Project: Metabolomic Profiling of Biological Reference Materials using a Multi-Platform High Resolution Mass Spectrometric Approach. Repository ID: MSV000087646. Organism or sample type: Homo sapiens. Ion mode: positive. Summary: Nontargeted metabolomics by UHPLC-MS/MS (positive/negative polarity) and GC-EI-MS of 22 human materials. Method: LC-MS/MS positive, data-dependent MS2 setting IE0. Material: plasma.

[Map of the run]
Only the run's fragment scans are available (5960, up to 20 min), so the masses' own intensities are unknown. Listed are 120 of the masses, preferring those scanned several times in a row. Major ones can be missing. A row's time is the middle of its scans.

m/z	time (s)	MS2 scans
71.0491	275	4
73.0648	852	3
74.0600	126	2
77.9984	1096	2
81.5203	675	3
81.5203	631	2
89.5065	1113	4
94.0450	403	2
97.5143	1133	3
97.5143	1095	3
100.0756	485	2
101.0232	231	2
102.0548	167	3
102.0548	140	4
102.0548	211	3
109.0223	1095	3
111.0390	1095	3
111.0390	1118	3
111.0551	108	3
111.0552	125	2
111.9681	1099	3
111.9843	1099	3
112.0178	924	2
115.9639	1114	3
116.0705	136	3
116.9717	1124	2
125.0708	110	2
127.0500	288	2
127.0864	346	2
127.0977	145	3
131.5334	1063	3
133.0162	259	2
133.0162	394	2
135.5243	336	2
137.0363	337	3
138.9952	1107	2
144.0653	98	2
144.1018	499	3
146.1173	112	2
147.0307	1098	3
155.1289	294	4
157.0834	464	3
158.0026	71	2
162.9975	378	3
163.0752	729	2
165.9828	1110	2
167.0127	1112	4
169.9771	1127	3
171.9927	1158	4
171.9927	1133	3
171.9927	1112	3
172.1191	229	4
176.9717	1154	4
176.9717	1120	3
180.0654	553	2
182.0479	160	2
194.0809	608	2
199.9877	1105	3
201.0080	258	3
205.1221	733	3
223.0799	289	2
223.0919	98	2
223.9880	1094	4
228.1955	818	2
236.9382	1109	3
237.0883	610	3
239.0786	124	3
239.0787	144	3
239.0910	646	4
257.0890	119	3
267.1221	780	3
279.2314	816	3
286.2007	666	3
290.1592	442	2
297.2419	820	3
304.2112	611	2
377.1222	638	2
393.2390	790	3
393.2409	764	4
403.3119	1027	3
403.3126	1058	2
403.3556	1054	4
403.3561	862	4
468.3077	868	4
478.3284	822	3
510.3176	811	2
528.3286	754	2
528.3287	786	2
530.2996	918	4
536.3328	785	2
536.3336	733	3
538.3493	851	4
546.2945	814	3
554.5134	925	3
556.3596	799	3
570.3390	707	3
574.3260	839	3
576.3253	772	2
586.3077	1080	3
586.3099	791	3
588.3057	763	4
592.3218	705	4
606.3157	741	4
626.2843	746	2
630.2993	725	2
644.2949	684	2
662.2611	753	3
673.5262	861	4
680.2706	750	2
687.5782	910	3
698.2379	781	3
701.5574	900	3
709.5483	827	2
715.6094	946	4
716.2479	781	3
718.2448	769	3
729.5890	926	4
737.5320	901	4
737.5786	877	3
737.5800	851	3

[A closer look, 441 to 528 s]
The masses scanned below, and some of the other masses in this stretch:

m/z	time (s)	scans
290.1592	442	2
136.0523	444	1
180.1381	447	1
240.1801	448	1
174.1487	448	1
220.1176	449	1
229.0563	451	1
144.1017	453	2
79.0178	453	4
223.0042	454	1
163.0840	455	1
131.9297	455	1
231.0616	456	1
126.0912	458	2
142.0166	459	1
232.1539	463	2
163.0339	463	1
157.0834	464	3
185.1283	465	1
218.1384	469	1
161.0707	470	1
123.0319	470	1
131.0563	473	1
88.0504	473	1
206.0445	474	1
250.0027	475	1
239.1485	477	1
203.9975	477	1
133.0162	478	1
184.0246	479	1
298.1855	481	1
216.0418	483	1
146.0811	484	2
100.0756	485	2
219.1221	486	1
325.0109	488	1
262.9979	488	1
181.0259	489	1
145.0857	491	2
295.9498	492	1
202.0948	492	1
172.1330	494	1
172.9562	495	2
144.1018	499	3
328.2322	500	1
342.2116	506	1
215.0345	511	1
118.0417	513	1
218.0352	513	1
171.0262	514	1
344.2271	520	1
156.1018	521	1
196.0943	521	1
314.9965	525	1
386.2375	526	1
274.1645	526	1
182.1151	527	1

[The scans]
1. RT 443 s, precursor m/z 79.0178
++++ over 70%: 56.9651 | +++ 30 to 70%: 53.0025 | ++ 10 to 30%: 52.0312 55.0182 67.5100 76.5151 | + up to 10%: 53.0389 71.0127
Ion formula C5H3O+; adduct and structure open. Possibly formed in the source.

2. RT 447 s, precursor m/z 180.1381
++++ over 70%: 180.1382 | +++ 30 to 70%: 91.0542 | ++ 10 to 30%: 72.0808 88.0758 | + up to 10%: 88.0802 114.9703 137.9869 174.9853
Ion formula C11H18NO+; adduct and structure open. Confidence 1.00. Class: Benzene and substituted derivatives.
Annotated peaks:
- m/z 180.1382 precursor
- m/z 91.0542 C7H7+ (C4H11NO lost)
- m/z 88.0758 C4H10NO+ (C7H8 lost)
- m/z 72.0808 C4H10N+

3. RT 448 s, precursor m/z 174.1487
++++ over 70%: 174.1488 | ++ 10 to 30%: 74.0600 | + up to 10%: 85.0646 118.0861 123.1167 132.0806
[M+H]+ of C9H19NO2; best candidate, uncertain: CC1(C)CC(O)CC(C)(C)N1O. Confidence 0.60. Class: Piperidines.
Chance of each structure for C9H19NO2 [M+H]+:
- CC1(C)CC(O)CC(C)(C)N1O 0.60
- (1-hydroxy-2,2,5,5-tetramethylpyrrolidin-3-yl)methanol, CC1(C)CC(CO)C(C)(C)N1O 0.07
- 1-hydroxy-4-methoxy-2,2,6-trimethylpiperidine, COC1CC(C)N(O)C(C)(C)C1 0.05
- something else 0.28
Annotated peaks:
- m/z 174.1488 precursor
- m/z 118.0861 C5H12NO2+ (C4H8 lost)
- m/z 85.0646 C5H9O+ (C4H11NO lost)
- m/z 74.0600 C3H8NO+

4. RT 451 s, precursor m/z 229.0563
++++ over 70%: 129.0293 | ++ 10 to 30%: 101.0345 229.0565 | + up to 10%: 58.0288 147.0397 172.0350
Ion C7H9N4O5+, likely [M+H]+ of C7H8N4O5; structure open. Confidence 0.84.
Annotated peaks:
- m/z 229.0565 precursor
- m/z 172.0350 C5H6N3O4+ (C2H3NO lost)
- m/z 147.0397 C4H7N2O4+ (C3H2N2O lost)
- m/z 129.0293 C4H5N2O3+
- m/z 101.0345 C3H5N2O2+
- m/z 58.0288 C2H4NO+

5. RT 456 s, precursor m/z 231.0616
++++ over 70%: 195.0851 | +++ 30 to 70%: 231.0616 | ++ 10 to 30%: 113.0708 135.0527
Neutral losses: HCl to 195.0851. Small ions: 113.0708 C5H9N2O+.

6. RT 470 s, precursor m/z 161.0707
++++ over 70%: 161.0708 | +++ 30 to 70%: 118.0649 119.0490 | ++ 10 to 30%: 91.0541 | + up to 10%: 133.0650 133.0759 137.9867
Ion C9H9N2O+, likely [M+H]+ of C9H8N2O; structure open. Confidence 0.71.
Annotated peaks:
- m/z 161.0708 precursor
- m/z 133.0759 C8H9N2+ (CO lost)
- m/z 119.0490 C8H7O+ (CH2N2 lost)
- m/z 118.0649 C8H8N+ (HNCO lost)
- m/z 91.0541 C7H7+ (C2H2N2O lost)

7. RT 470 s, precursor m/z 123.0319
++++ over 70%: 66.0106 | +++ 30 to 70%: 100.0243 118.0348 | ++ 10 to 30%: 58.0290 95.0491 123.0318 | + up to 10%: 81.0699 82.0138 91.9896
Best ion formula, uncertain: C3H8ClN2O+. Confidence 0.55.
Chance of each structure for C3H7ClN2O [M+H]+:
- 1-chloro-1,3-dimethylurea, CNC(=O)N(C)Cl 0.20
- 1-(chloromethyl)-3-methylurea, CNC(=O)NCCl 0.04
- something else 0.76
Annotated peaks:
- m/z 123.0318 precursor
- m/z 91.9896 C2H3ClNO+ (CH5N lost)
- m/z 66.0106 CH5ClN+ (C2H3NO lost)
- m/z 58.0290 C2H4NO+ (CH4ClN lost)

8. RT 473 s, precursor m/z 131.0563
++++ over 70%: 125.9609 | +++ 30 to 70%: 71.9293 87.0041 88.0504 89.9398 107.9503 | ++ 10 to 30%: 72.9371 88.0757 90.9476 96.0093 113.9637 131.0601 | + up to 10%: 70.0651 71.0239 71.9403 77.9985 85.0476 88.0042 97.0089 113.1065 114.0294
Neutral losses: HNCO to 88.0504. Small ions: 71.0239 C2H3N2O+.

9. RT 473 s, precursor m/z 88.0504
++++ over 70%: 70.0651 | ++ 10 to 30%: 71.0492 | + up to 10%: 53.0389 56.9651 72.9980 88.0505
Small ions: 71.0492 C4H7O+.

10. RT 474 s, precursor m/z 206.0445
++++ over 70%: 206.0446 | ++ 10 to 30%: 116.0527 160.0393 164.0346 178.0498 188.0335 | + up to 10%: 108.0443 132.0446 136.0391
Ion C10H8NO4+, likely [M+H]+ of C10H7NO4; structure open. Confidence 0.96.
Annotated peaks:
- m/z 206.0446 precursor
- m/z 188.0335 C10H6NO3+ (H2O lost)
- m/z 178.0498 C9H8NO3+ (CO lost)
- m/z 164.0346 C8H6NO3+ (C2H2O lost)
- m/z 160.0393 C9H6NO2+ (CH2O2 lost)
- m/z 136.0391 C7H6NO2+ (C3H2O2 lost)
- m/z 132.0446 C8H6NO+ (C2H2O3 lost)
- m/z 108.0443 C6H6NO+ (C4H2O3 lost)

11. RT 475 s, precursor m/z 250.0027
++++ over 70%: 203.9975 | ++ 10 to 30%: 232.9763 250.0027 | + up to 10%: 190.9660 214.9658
Ion C9H10Cl2NO3+, likely [M+H]+ of C9H9Cl2NO3; structure open. Confidence 1.00. Class: Carboxylic acids and derivatives.
Chance of each structure for C9H9Cl2NO3 [M+H]+:
- NC(Cc1cc(Cl)c(O)c(Cl)c1)C(=O)O 0.60
- 2-amino-3-(2,6-dichloro-4-hydroxyphenyl)propanoic acid, NC(Cc1c(Cl)cc(O)cc1Cl)C(=O)O 0.05
- something else 0.35
Annotated peaks:
- m/z 250.0027 precursor
- m/z 232.9763 C9H7Cl2O3+ (NH3 lost)
- m/z 214.9658 C9H5Cl2O2+ (H2O + NH3 lost)
- m/z 203.9975 C8H8Cl2NO+ (CH2O2 lost)
- m/z 190.9660 C7H5Cl2O2+ (C2H5NO lost)

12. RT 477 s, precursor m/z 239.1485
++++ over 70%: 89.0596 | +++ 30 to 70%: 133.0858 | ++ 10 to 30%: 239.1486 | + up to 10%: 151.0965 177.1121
Ion formula C10H23O6+; adduct and structure open. Confidence 1.00. Class: Organooxygen compounds. Possibly formed in the source.
Annotated peaks:
- m/z 239.1486 precursor
- m/z 177.1121 C8H17O4+ (C2H6O2 lost)
- m/z 151.0965 C6H15O4+ (C4H8O2 lost)
- m/z 133.0858 C6H13O3+
- m/z 89.0596 C4H9O2+

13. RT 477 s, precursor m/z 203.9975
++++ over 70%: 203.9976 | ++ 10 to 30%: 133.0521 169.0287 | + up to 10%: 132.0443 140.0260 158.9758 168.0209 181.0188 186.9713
Ion formula C8H8Cl2NO+; adduct and structure open. Confidence 1.00.
Annotated peaks:
- m/z 203.9976 precursor
- m/z 186.9713 C8H5Cl2O+ (NH3 lost)
- m/z 169.0287 C8H8ClNO+•
- m/z 168.0209 C8H7ClNO+ (HCl lost)
- m/z 158.9758 C7H5Cl2+ (CH3NO lost)
- m/z 140.0260 C7H7ClN+ (CHClO lost)

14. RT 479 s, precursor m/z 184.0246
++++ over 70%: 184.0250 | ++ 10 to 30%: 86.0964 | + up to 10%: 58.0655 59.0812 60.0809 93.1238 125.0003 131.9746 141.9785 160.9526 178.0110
Neutral losses: C3H6 to 141.9785.

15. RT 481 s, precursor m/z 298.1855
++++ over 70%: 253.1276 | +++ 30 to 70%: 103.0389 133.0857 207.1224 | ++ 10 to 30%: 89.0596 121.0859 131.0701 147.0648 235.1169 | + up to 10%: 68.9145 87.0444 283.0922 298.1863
Ion C12H28NO7+, likely [M+NH4]+ of C12H24O7; structure open. Confidence 0.97. Class: Carboxylic acids and derivatives.
Chance of each structure for C12H24O7 [M+NH4]+:
- CCOC(=O)COCCOCCOCCOCCO 0.48
- something else 0.52
Annotated peaks:
- m/z 298.1863 precursor
- m/z 253.1276 C10H21O7+ (C2H7N lost)
- m/z 235.1169 C10H19O6+
- m/z 207.1224 C9H19O5+ (C3H9NO2 lost)
- m/z 147.0648 C6H11O4+
- m/z 133.0857 C6H13O3+
- m/z 131.0701 C6H11O3+
- m/z 121.0859 C5H13O3+
- m/z 103.0389 C4H7O3+
- m/z 89.0596 C4H9O2+
- m/z 87.0444 C4H7O2+

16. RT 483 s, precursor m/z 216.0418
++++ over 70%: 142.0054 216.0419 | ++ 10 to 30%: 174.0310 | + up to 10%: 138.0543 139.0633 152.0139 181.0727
Ion C9H11ClNO3+, likely [M+H]+ of C9H10ClNO3; structure open. Confidence 1.00. Class: Phenols.
Chance of each structure for C9H10ClNO3 [M+H]+:
- N-(3-chloro-4-hydroxy-5-methoxyphenyl)acetamide, COc1cc(NC(C)=O)cc(Cl)c1O (in silico) 0.05
- COc1cc(NC(C)=O)c(Cl)cc1O (in silico) 0.05
- something else 0.90
Annotated peaks:
- m/z 216.0419 precursor
- m/z 174.0310 C7H9ClNO2+ (C2H2O lost)
- m/z 142.0054 C6H5ClNO+ (C3H6O2 lost)
- m/z 138.0543 C7H8NO2+ (C2H3ClO lost)

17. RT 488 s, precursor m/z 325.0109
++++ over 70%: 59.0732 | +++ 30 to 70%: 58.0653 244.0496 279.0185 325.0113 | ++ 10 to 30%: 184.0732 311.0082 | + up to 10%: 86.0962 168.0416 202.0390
Small ions: 86.0962 C5H12N+, 58.0653 C3H8N+.

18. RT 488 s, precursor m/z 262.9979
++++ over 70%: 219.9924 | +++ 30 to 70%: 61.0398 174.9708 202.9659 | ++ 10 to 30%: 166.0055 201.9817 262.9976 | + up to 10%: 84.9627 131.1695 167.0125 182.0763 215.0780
Best ion formula, uncertain: C9H9Cl2N2O3+. Confidence 0.58.
Annotated peaks:
- m/z 262.9976 precursor
- m/z 219.9924 C8H8Cl2NO2+ (HNCO lost)
- m/z 202.9659 C8H5Cl2O2+ (CH4N2O lost)
- m/z 201.9817 C8H6Cl2NO+ (CH3NO2 lost)
- m/z 174.9708 C7H5Cl2O+ (C2H4N2O2 lost)
- m/z 166.0055 C8H5ClNO+ (CH4ClNO2 lost)

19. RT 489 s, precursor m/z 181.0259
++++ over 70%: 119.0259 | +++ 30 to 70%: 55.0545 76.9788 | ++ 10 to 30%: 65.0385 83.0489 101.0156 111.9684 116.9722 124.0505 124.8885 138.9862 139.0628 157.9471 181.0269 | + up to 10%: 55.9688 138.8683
Ion C7H10KO3+, likely [M+K]+ of C7H10O3; structure open. Another ion of the same compound would help confirm this. Confidence 0.73.
Annotated peaks:
- m/z 181.0269 precursor
- m/z 119.0259 C6H8K+ (CH2O3 lost)
- m/z 83.0489 C5H7O+ (C2H3KO2 lost)
- m/z 76.9788 C3H2K+
- m/z 65.0385 C5H5+
- m/z 55.0545 C4H7+

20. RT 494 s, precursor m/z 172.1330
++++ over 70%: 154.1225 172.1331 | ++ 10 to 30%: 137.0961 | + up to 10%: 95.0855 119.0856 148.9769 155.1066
[M+H]+ of gabapentin (C9H17NO2); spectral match. NCC1(CC(=O)O)CCCCC1. (Organic acids and derivatives / Carboxylic acids and derivatives).
Annotated peaks:
- m/z 172.1331 precursor
- m/z 155.1066 C9H15O2+ (NH3 lost)
- m/z 154.1225 C9H16NO+ (H2O lost)
- m/z 137.0961 C9H13O+ (H2O + NH3 lost)
- m/z 119.0856 C9H11+ (2 H2O + NH3 lost)
- m/z 95.0855 C7H11+ (C2H7NO2 lost)

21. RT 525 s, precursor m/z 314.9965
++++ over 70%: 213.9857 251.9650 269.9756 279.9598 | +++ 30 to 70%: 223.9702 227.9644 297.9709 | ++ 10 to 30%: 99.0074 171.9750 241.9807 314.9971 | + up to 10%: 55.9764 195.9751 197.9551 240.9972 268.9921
Ion C11H12BrN2O4+, likely [M+H]+ of C11H11BrN2O4; structure open. Confidence 0.98.
Chance of each structure for C11H11BrN2O4 [M+H]+:
- NC(CC(=O)c1ccc(Br)cc1NC=O)C(=O)O (in silico) 0.12
- NC(CC(=O)c1cc(Br)ccc1NC=O)C(=O)O (in silico) 0.03
- something else 0.85
Annotated peaks:
- m/z 314.9971 precursor
- m/z 297.9709 C11H9BrNO4+ (NH3 lost)
- m/z 279.9598 C11H7BrNO3+ (H2O + NH3 lost)
- m/z 269.9756 C10H9BrNO3+ (CH3NO lost)
- m/z 268.9921 C10H10BrN2O2+ (CH2O2 lost)
- m/z 251.9650 C10H7BrNO2+ (CH5NO2 lost)
- m/z 241.9807 C9H9BrNO2+ (C2H3NO2 lost)
- m/z 240.9972 C9H10BrN2O+ (C2H2O3 lost)
- m/z 227.9644 C8H7BrNO2+ (C3H5NO2 lost)
- m/z 223.9702 C9H7BrNO+ (C2H5NO3 lost)
- m/z 213.9857 C8H9BrNO+
- m/z 197.9551 C7H5BrNO+
- m/z 195.9751 C8H7BrN+
- m/z 171.9750 C6H7BrN+
- m/z 99.0074 C4H3O3+

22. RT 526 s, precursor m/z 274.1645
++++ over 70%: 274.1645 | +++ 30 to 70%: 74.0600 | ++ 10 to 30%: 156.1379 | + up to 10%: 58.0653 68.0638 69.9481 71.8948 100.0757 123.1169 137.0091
Ion C13H24NO5+, likely [M+H]+ of C13H23NO5; structure open. Confidence 0.98. Class: Piperidines.
Chance of each structure for C13H23NO5 [M+H]+:
- CC1(C)CC(OC(=O)CCC(=O)O)CC(C)(C)N1O 0.42
- CC(C(=O)O)C(=O)OC1CC(C)(C)N(O)C(C)(C)C1 0.17
- CC1(C)CCC(OC(=O)CCC(=O)O)C(C)(C)N1O 0.06
- 1-O-ethyl 2-O-(1-hydroxy-2,2,6,6-tetramethylpiperidin-4-yl), CCOC(=O)C(=O)OC1CC(C)(C)N(O)C(C)(C)C1 0.05
- CC1(C)C(O)CCN(OC(=O)CCC(=O)O)C1(C)C 0.05
- something else 0.25
Annotated peaks:
- m/z 274.1645 precursor
- m/z 156.1379 C9H18NO+
- m/z 123.1169 C9H15+
- m/z 100.0757 C5H10NO+
- m/z 74.0600 C3H8NO+
- m/z 58.0653 C3H8N+

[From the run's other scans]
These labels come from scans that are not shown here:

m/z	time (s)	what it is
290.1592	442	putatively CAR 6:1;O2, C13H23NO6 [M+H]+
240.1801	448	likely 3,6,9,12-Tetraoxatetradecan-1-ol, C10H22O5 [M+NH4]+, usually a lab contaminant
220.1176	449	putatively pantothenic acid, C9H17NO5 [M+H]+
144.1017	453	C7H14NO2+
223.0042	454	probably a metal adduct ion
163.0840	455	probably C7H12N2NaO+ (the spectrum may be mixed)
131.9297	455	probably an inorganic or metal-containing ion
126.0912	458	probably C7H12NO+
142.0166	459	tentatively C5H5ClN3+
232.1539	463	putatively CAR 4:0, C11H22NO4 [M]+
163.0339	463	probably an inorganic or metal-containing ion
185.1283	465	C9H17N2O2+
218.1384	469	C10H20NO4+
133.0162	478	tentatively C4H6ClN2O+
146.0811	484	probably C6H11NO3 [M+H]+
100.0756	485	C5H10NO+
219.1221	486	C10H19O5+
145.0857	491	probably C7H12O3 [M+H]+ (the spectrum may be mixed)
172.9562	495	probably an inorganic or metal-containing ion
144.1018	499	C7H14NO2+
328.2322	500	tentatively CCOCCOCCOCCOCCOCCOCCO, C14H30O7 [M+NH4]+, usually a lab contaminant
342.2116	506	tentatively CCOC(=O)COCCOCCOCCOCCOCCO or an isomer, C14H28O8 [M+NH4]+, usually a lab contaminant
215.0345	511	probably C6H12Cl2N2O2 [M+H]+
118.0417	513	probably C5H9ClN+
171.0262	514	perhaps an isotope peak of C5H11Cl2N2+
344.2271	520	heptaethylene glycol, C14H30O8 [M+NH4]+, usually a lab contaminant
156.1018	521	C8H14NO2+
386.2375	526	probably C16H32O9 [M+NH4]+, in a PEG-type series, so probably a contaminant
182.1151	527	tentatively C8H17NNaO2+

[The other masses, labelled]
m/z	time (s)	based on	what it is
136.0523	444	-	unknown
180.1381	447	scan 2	C11H18NO+
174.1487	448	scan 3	tentatively CC1(C)CC(O)CC(C)(C)N1O, C9H19NO2 [M+H]+
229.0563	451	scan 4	probably C7H8N4O5 [M+H]+
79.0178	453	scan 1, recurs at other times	probably C5H3O+ (perhaps background, or a peak's tail)
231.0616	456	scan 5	unknown
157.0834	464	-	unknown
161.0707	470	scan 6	probably C9H8N2O [M+H]+
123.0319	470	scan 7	tentatively C3H8ClN2O+
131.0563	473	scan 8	unknown
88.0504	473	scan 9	unknown
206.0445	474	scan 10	probably C10H7NO4 [M+H]+
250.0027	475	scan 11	probably C9H9Cl2NO3 [M+H]+
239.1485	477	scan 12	C10H23O6+, in a PEG-type series, so probably a contaminant
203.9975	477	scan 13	C8H8Cl2NO+
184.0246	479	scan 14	unknown
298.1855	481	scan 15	probably C12H24O7 [M+NH4]+, in a PEG-type series, so probably a contaminant
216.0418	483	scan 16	probably C9H10ClNO3 [M+H]+
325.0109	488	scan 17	unknown
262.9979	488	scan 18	tentatively C9H9Cl2N2O3+
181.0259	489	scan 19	probably C7H10O3 [M+K]+
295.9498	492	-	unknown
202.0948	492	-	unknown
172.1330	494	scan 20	putatively gabapentin, C9H17NO2 [M+H]+
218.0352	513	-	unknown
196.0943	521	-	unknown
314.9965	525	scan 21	probably C11H11BrN2O4 [M+H]+
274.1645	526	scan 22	probably C13H23NO5 [M+H]+